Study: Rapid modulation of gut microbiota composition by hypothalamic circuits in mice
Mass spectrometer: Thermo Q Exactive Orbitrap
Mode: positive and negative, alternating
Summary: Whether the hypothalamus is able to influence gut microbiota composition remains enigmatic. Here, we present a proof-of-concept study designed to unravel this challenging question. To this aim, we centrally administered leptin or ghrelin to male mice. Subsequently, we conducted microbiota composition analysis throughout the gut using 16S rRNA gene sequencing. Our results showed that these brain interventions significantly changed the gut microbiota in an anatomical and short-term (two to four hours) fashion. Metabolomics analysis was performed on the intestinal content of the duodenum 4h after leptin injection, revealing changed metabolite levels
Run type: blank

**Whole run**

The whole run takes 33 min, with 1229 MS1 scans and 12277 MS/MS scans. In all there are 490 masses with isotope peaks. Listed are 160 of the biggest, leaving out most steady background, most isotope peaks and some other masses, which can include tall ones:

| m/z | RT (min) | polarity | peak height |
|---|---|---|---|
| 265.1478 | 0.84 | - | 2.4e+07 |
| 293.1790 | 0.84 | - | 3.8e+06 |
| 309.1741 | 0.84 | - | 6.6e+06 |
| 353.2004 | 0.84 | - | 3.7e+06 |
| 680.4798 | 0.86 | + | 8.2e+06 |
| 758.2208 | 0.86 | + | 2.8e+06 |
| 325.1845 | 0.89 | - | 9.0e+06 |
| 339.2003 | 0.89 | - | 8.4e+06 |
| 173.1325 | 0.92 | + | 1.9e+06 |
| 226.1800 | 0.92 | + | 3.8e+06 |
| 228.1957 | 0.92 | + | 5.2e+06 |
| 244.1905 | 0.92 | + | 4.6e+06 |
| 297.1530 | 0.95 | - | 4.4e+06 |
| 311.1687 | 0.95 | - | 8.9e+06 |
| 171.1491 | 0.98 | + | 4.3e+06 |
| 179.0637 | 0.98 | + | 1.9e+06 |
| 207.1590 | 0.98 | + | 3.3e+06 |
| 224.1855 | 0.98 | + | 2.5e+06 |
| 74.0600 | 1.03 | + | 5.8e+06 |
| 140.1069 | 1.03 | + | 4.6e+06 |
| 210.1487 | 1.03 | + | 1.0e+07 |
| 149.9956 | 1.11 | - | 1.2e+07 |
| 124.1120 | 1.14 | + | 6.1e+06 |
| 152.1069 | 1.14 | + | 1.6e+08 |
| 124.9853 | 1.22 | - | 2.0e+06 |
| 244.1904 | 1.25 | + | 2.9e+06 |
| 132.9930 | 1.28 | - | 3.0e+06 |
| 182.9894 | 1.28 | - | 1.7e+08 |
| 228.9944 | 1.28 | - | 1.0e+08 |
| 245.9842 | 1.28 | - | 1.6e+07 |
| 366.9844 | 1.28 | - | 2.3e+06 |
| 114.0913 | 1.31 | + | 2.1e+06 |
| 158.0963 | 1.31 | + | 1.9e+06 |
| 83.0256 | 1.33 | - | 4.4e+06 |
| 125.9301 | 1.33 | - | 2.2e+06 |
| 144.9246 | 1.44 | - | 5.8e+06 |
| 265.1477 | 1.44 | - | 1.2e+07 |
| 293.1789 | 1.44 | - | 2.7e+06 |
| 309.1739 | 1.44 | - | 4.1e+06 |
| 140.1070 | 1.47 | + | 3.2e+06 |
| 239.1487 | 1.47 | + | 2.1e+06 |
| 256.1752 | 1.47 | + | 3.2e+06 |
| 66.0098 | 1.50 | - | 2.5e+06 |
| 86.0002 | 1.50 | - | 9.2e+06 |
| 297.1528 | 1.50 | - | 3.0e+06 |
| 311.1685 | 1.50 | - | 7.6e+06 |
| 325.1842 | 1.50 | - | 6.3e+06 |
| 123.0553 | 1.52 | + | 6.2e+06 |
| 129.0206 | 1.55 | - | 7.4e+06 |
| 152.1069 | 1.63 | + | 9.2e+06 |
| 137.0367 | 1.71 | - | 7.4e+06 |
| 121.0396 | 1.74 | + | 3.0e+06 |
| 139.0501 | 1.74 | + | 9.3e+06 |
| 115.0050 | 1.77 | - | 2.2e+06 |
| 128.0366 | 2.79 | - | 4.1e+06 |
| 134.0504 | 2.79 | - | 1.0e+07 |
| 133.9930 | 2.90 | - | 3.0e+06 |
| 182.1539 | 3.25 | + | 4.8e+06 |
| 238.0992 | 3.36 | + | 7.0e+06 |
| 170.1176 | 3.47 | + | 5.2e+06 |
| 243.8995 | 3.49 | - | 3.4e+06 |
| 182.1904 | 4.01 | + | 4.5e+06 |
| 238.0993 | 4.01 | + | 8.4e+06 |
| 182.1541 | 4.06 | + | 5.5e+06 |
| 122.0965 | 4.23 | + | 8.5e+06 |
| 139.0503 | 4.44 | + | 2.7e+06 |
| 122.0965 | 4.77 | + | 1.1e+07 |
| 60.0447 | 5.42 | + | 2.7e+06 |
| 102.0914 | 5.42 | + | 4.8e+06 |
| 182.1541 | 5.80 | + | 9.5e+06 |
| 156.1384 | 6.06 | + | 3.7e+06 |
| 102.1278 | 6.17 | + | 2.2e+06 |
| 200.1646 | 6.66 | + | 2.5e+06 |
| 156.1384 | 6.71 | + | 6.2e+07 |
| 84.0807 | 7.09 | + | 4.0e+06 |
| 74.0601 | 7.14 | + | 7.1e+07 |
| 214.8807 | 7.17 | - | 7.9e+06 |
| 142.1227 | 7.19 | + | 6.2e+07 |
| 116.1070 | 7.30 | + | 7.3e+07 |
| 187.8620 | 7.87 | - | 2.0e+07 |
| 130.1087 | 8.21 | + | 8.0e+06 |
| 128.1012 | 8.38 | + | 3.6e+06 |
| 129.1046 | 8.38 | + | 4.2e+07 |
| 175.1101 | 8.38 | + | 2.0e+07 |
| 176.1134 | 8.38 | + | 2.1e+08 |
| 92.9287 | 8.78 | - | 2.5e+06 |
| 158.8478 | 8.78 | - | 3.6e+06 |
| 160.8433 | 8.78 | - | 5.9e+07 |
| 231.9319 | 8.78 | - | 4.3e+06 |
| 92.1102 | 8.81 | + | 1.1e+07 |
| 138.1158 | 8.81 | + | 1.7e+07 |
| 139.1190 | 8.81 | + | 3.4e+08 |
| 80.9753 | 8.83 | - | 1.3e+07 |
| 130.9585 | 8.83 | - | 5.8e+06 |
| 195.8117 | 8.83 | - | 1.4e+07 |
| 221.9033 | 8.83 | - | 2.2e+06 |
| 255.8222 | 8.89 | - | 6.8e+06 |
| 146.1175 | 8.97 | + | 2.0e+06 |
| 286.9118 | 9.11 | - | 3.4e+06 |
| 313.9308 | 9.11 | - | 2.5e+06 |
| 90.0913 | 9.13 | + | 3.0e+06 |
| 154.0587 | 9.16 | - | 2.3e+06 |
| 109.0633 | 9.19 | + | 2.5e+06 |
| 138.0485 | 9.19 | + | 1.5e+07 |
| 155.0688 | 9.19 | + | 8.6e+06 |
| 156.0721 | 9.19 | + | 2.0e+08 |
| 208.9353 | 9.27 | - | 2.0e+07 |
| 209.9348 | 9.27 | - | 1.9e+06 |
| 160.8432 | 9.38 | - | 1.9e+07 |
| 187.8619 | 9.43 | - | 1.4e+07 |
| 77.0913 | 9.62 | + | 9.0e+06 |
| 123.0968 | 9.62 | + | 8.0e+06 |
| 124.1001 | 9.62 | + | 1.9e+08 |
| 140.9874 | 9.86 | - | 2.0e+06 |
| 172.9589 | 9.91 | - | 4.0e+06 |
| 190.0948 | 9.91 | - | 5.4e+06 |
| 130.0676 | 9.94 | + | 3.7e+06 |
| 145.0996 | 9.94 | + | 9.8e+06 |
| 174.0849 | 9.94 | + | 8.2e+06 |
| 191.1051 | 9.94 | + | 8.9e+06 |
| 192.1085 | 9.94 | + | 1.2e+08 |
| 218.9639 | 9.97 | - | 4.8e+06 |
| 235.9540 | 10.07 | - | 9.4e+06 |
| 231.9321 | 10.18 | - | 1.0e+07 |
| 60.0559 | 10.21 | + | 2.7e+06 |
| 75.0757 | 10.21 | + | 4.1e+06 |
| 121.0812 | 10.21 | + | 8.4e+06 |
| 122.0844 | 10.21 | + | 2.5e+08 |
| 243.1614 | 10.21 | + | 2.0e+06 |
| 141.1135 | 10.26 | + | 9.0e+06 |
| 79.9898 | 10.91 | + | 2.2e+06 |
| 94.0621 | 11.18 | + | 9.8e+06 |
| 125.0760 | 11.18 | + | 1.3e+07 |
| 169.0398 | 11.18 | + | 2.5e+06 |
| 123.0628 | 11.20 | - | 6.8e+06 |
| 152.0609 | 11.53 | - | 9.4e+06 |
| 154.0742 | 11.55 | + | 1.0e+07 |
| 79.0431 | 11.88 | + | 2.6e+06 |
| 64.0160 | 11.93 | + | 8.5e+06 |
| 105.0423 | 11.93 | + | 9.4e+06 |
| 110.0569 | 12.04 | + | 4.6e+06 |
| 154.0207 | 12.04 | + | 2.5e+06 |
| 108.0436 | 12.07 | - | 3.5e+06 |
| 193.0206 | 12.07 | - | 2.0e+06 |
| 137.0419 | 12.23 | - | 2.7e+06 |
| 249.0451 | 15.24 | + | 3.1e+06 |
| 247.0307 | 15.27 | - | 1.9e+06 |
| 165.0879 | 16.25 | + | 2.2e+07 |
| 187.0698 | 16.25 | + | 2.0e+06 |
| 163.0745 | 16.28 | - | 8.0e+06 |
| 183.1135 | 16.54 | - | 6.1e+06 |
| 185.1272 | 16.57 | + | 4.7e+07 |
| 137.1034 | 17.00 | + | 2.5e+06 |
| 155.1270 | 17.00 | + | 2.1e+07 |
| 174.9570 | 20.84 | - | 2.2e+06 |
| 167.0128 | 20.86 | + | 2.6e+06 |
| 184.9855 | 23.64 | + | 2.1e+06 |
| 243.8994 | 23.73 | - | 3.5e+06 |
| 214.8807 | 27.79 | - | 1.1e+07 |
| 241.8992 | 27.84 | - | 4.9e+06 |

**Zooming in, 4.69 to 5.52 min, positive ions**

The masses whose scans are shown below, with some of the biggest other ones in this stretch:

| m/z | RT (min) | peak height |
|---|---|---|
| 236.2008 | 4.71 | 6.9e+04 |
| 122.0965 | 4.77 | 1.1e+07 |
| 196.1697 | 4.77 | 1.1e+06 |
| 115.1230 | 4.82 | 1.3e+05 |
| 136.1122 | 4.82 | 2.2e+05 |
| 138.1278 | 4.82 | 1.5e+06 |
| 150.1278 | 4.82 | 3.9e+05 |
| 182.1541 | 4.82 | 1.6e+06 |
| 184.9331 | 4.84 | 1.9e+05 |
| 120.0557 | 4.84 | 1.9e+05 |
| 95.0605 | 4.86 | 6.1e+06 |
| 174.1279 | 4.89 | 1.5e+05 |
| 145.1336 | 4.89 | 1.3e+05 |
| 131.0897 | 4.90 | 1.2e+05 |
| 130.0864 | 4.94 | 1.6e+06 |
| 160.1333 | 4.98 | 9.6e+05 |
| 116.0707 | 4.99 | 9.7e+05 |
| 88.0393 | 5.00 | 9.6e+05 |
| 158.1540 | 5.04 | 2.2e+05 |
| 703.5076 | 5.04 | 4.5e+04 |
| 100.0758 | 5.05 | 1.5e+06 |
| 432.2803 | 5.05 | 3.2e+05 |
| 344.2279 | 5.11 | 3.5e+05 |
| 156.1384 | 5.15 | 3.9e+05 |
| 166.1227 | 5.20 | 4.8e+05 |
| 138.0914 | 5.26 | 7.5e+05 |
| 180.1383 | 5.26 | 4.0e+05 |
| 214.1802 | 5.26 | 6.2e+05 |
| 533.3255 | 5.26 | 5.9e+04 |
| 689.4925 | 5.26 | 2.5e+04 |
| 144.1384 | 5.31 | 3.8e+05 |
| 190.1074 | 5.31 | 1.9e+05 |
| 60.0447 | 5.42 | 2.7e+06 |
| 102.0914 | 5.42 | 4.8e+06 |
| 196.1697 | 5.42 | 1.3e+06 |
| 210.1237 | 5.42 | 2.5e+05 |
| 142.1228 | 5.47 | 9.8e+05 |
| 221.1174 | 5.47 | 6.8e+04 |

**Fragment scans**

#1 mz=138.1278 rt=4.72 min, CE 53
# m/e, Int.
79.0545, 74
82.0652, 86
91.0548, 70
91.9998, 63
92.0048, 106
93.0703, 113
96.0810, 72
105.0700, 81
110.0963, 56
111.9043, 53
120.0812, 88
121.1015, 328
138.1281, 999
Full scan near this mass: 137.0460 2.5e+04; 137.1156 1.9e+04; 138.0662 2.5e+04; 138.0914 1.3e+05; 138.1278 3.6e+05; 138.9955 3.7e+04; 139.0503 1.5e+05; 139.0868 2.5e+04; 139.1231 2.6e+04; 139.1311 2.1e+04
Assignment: Composition C9H16N+; not identified further. Confidence 1.00.
Peaks: 79.0545 C6H7+ (C3H9N lost) | 82.0652 C5H8N+ (C4H8 lost) | 93.0703 C7H9+ (C2H7N lost) | 96.0810 C6H10N+ (C3H6 lost) | 110.0963 C7H12N+ (C2H4 lost) | 121.1015 C9H13+ (NH3 lost) | 138.1281 C9H16N+ (precursor)

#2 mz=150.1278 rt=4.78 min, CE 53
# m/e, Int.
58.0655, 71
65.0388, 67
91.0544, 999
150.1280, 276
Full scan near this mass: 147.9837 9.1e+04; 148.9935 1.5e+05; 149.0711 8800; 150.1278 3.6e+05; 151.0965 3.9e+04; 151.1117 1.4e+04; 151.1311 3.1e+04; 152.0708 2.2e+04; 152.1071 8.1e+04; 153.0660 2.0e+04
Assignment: Composition C10H16N+; not identified further. Confidence 1.00. Likely class: Benzene and substituted derivatives.
Peaks: 58.0655 C3H8N+ (C7H8 lost) | 65.0388 C5H5+ (C5H11N lost) | 91.0544 C7H7+ (C3H9N lost) | 150.1280 C10H16N+ (precursor)

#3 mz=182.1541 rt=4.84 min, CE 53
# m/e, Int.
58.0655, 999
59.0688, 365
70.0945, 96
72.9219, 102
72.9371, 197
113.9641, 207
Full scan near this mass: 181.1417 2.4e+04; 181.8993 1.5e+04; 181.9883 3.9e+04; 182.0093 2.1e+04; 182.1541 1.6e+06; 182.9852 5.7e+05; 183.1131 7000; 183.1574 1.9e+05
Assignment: Likely formula C11H19NO ([M+H]+, ion C11H20NO+). Confidence 0.72.
Peaks: 58.0655 C3H8N+ (C8H12O lost)

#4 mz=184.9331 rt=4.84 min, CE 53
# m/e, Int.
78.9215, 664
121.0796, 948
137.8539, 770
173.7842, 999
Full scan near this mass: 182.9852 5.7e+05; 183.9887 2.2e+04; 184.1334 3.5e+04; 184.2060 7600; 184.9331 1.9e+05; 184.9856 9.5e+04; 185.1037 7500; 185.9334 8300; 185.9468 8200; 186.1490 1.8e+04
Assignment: Likely inorganic or metal-containing ion. Confidence 0.65.

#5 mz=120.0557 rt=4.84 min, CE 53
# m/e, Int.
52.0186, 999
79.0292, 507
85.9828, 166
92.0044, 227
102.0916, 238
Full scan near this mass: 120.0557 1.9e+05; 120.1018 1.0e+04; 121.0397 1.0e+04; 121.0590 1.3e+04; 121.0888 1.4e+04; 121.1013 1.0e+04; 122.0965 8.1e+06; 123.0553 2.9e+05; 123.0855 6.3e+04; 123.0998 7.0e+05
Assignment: Composition C6H6N3+; not identified further. Confidence 1.00.
Peaks: 52.0186 C3H2N+ (C3H4N2 lost) | 79.0292 C4H3N2+ (C2H3N lost)

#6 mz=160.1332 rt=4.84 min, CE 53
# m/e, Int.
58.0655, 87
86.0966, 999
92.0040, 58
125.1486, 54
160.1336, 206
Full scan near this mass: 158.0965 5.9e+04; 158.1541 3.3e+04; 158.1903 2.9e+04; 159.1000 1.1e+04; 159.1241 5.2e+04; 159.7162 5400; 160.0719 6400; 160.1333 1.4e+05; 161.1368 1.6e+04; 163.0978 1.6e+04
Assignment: Composition C8H18NO2+; not identified further. Confidence 1.00.
Peaks: 58.0655 C3H8N+ (C5H10O2 lost) | 86.0966 C5H12N+ (C3H6O2 lost) | 160.1336 C8H18NO2+ (precursor)

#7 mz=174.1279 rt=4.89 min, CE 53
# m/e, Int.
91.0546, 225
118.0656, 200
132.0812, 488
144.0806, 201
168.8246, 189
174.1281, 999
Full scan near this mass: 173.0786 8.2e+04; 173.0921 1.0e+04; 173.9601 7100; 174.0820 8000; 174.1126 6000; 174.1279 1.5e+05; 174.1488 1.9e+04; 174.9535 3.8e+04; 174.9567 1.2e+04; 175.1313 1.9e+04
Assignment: Composition C12H16N+; not identified further. Confidence 1.00.
Ranked candidates for C12H15N [M+H]+: 2,2,4-Trimethyl-1,2-dihydroquinoline, CC1=CC(C)(C)Nc2ccccc21, p=0.26 | other, p=0.74
Peaks: 91.0546 C7H7+ (C5H9N lost) | 118.0656 C8H8N+ (C4H8 lost) | 132.0812 C9H10N+ (C3H6 lost) | 144.0806 C10H10N+ (C2H6 lost) | 174.1281 C12H16N+ (precursor)

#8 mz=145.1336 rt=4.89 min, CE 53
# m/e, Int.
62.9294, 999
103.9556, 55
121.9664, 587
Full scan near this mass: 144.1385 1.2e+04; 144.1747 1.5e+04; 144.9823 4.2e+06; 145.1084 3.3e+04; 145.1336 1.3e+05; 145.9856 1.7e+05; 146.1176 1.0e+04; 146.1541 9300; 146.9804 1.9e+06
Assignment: Ion formula probably C7H17N2O+. Another ion of the same compound would help confirm this. Much of the strong signal is not assigned to this ion. The spectrum may be mixed.

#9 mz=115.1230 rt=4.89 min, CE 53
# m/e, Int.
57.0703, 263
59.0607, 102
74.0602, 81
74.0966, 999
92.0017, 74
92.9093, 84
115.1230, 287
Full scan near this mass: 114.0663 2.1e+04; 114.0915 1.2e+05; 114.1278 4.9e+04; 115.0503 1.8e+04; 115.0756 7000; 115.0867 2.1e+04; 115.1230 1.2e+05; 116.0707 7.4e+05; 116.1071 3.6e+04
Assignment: Composition C6H15N2+; not identified further. Confidence 1.00.
Peaks: 57.0703 C4H9+ (C2H6N2 lost) | 59.0607 C2H7N2+ (C4H8 lost) | 74.0966 C4H12N+ (C2H3N lost) | 115.1230 C6H15N2+ (precursor)

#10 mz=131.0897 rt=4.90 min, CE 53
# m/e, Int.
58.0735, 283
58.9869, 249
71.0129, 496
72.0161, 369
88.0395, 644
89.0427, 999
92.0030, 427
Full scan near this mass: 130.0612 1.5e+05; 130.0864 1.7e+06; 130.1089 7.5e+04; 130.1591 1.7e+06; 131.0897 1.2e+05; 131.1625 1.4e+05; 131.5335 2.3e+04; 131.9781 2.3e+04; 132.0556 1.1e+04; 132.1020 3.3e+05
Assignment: Composition C6H12NO2+; not identified further. The selected precursor is its M+1 isotope peak. The spectrum may be mixed.

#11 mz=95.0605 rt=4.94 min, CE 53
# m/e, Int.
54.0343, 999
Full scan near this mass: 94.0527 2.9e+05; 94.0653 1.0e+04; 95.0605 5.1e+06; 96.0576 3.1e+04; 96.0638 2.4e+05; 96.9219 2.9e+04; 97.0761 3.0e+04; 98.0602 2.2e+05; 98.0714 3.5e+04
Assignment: Composition C5H7N2+; not identified further. Confidence 1.00.
Peaks: 54.0343 C3H4N+ (C2H3N lost)

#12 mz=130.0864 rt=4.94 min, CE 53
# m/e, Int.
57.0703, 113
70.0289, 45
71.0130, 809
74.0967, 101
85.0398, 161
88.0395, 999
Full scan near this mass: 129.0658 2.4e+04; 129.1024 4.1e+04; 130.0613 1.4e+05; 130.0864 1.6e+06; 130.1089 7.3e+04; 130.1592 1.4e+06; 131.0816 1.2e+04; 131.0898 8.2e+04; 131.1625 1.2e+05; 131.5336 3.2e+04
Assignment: Likely formula C6H11NO2 ([M+H]+, ion C6H12NO2+). Confidence 0.95.
Ranked candidates for C6H11NO2 [M+H]+: CC(C)NC(=O)C=CO (in silico), p=0.09 | 3-propoxyprop-2-enamide, CCCOC=CC(N)=O, p=0.03 | 3-hydroxy-N-propylprop-2-enamide, CCCNC(=O)C=CO, p=0.03 | other, p=0.85
Peaks: 57.0703 C4H9+ (C2H3NO2 lost) | 70.0289 C3H4NO+ (C3H8O lost) | 71.0130 C3H3O2+ (C3H9N lost) | 74.0967 C4H12N+ (C2O2 lost) | 88.0395 C3H6NO2+ (C3H6 lost)

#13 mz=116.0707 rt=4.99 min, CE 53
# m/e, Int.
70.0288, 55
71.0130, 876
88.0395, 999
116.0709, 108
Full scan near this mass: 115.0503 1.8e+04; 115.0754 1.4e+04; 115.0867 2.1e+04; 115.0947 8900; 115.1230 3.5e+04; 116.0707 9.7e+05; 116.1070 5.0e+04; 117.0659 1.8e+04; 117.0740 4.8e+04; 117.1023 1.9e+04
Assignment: Composition C5H10NO2+; not identified further. Confidence 1.00.
Peaks: 70.0288 C3H4NO+ (C2H6O lost) | 71.0130 C3H3O2+ (C2H7N lost) | 88.0395 C3H6NO2+ (C2H4 lost) | 116.0709 C5H10NO2+ (precursor)

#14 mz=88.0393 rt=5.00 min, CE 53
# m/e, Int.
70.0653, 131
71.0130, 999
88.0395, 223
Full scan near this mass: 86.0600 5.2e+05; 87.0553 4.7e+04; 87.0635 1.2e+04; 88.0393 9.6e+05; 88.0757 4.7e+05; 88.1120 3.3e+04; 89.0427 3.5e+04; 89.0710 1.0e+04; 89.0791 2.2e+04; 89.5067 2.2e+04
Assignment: Composition C3H6NO2+; not identified further. Confidence 1.00.
Peaks: 71.0130 C3H3O2+ (NH3 lost) | 88.0395 C3H6NO2+ (precursor)

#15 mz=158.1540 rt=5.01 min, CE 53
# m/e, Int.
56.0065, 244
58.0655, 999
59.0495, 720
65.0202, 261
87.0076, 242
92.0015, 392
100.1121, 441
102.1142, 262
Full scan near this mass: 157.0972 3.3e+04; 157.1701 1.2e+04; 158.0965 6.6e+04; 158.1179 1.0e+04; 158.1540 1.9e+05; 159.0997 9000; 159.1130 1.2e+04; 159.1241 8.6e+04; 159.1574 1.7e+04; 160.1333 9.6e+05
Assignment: Ion formula probably C9H20NO+. Confidence 0.83.
Ranked candidates for C9H19NO [M+H]+: 2,2,6,6-Tetramethyl-4-piperidinol, CC1(C)CC(O)CC(C)(C)N1, p=0.11 | 2-ethyl-4,4,6-trimethyl-1,3-oxazinane, CCC1NC(C)(C)CC(C)O1, p=0.06 | other, p=0.83
Peaks: 58.0655 C3H8N+ (C6H12O lost) | 59.0495 C3H7O+ (C6H13N lost) | 100.1121 C6H14N+ (C3H6O lost)

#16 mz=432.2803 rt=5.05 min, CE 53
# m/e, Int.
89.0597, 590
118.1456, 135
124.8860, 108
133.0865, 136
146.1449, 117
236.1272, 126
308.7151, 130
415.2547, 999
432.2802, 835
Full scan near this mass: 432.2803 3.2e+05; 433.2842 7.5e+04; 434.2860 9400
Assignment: [M+NH4]+ of C18H38O10: Nonaethylene glycol, OCCOCCOCCOCCOCCOCCOCCOCCOCCO, or an isomer much like it. Confidence 0.90. Likely class: Organooxygen compounds.
Ranked candidates for C18H38O10 [M+NH4]+: Nonaethylene glycol, OCCOCCOCCOCCOCCOCCOCCOCCOCCO, p=0.48 | other, p=0.52
Peaks: 89.0597 C4H9O2+ | 133.0865 C6H13O3+ | 415.2547 C18H39O10+ (NH3 lost) | 432.2802 C18H42NO10+ (precursor)

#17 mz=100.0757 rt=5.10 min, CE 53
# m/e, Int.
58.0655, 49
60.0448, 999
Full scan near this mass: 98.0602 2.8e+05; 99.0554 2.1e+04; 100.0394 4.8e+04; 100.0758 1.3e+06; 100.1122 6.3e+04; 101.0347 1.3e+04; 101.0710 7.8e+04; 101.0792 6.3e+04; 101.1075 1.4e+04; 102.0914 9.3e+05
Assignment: Composition C5H10NO+; not identified further. Confidence 0.97.
Peaks: 58.0655 C3H8N+ (C2H2O lost) | 60.0448 C2H6NO+ (C3H4 lost)

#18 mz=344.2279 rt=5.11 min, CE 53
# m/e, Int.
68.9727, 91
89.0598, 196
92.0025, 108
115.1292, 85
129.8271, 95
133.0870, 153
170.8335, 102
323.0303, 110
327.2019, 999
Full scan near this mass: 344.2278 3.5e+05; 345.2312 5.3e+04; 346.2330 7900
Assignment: [M+NH4]+ of C14H30O8, probably heptaethylene glycol, OCCOCCOCCOCCOCCOCCOCCO. This scan alone may not settle the call. Confidence 0.81.
Ranked candidates for C14H30O8 [M+NH4]+: heptaethylene glycol, OCCOCCOCCOCCOCCOCCOCCO, p=0.81 | other, p=0.19
Peaks: 89.0598 C4H9O2+ (*CCOCCO) | 133.0870 C6H13O3+ (*CCOCCOCCO) | 327.2019 C14H31O8+ (NH3 lost)

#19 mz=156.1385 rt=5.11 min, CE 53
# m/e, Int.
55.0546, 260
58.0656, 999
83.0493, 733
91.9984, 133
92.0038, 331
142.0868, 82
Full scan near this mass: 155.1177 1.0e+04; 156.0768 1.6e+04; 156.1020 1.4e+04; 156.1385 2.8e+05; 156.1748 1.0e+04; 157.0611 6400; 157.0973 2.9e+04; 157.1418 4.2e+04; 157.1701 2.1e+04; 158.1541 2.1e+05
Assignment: [M+H]+ of C9H17NO; best candidate, uncertain: Triacetonamine, CC1(C)CC(=O)CC(C)(C)N1. Confidence 0.61.
Ranked candidates for C9H17NO [M+H]+: Triacetonamine, CC1(C)CC(=O)CC(C)(C)N1, p=0.61 | 6-amino-2,6-dimethylhept-2-en-4-one, CC(C)=CC(=O)CC(C)(C)N, p=0.07 | 6-amino-2-methyloct-2-en-4-one, CCC(N)CC(=O)C=C(C)C, p=0.03 | other, p=0.29
Peaks: 55.0546 C4H7+ (C5H11NO lost) | 58.0656 C3H8N+ (C6H10O lost) | 83.0493 C5H7O+ (C4H11N lost)

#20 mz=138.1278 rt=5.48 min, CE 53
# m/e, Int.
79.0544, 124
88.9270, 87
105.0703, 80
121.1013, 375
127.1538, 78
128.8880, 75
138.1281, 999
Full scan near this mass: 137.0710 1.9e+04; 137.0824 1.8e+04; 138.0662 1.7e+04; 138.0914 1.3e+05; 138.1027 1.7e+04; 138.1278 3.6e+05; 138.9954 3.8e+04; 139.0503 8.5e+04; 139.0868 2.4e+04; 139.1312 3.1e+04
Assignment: Composition C9H16N+; not identified further. Confidence 0.99.
Peaks: 79.0544 C6H7+ (C3H9N lost) | 121.1013 C9H13+ (NH3 lost) | 138.1281 C9H16N+ (precursor)

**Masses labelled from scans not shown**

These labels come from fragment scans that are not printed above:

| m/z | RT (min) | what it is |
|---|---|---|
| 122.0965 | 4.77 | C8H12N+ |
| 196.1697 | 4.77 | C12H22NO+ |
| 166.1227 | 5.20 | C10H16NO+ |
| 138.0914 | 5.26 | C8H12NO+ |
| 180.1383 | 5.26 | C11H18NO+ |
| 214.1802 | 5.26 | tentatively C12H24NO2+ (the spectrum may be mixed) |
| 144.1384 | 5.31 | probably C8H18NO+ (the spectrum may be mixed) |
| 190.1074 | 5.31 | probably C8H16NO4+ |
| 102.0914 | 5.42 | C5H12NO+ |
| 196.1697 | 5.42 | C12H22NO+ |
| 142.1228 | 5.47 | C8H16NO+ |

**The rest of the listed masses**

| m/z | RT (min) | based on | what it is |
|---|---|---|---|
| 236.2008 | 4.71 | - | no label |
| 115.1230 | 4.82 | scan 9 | C6H15N2+ |
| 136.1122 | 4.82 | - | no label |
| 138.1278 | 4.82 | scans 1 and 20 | C9H16N+ |
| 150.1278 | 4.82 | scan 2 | C10H16N+ |
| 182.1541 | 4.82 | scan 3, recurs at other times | probably C11H19NO [M+H]+ (perhaps background, or a peak's tail) |
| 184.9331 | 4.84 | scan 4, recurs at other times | probably an inorganic or metal-containing ion (perhaps background, or a peak's tail) |
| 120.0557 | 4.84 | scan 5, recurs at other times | C6H6N3+ (perhaps background, or a peak's tail) |
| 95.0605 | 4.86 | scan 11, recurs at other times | C5H7N2+ (perhaps background, or a peak's tail) |
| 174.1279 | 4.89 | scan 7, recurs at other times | C12H16N+ (perhaps background, or a peak's tail) |
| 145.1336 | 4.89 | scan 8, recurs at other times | tentatively C7H17N2O+ (the spectrum may be mixed) (perhaps background, or a peak's tail) |
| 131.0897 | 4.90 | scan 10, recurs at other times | perhaps an isotope peak of C6H12NO2+ (perhaps background, or a peak's tail) |
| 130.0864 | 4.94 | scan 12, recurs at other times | probably C6H11NO2 [M+H]+ (perhaps background, or a peak's tail) |
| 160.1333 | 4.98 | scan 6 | C8H18NO2+ |
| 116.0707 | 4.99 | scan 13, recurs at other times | C5H10NO2+ (perhaps background, or a peak's tail) |
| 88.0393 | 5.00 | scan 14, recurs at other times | C3H6NO2+ (perhaps background, or a peak's tail) |
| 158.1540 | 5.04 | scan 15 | tentatively C9H20NO+ |
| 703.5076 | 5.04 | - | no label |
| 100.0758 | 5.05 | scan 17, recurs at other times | C5H10NO+ (perhaps background, or a peak's tail) |
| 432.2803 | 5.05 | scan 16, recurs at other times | Nonaethylene glycol or an isomer, C18H38O10 [M+NH4]+, usually a lab contaminant (perhaps background, or a peak's tail) |
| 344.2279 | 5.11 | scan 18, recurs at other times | likely heptaethylene glycol, C14H30O8 [M+NH4]+, usually a lab contaminant (perhaps background, or a peak's tail) |
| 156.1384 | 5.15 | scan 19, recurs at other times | tentatively Triacetonamine, C9H17NO [M+H]+, usually a lab contaminant (perhaps background, or a peak's tail) |
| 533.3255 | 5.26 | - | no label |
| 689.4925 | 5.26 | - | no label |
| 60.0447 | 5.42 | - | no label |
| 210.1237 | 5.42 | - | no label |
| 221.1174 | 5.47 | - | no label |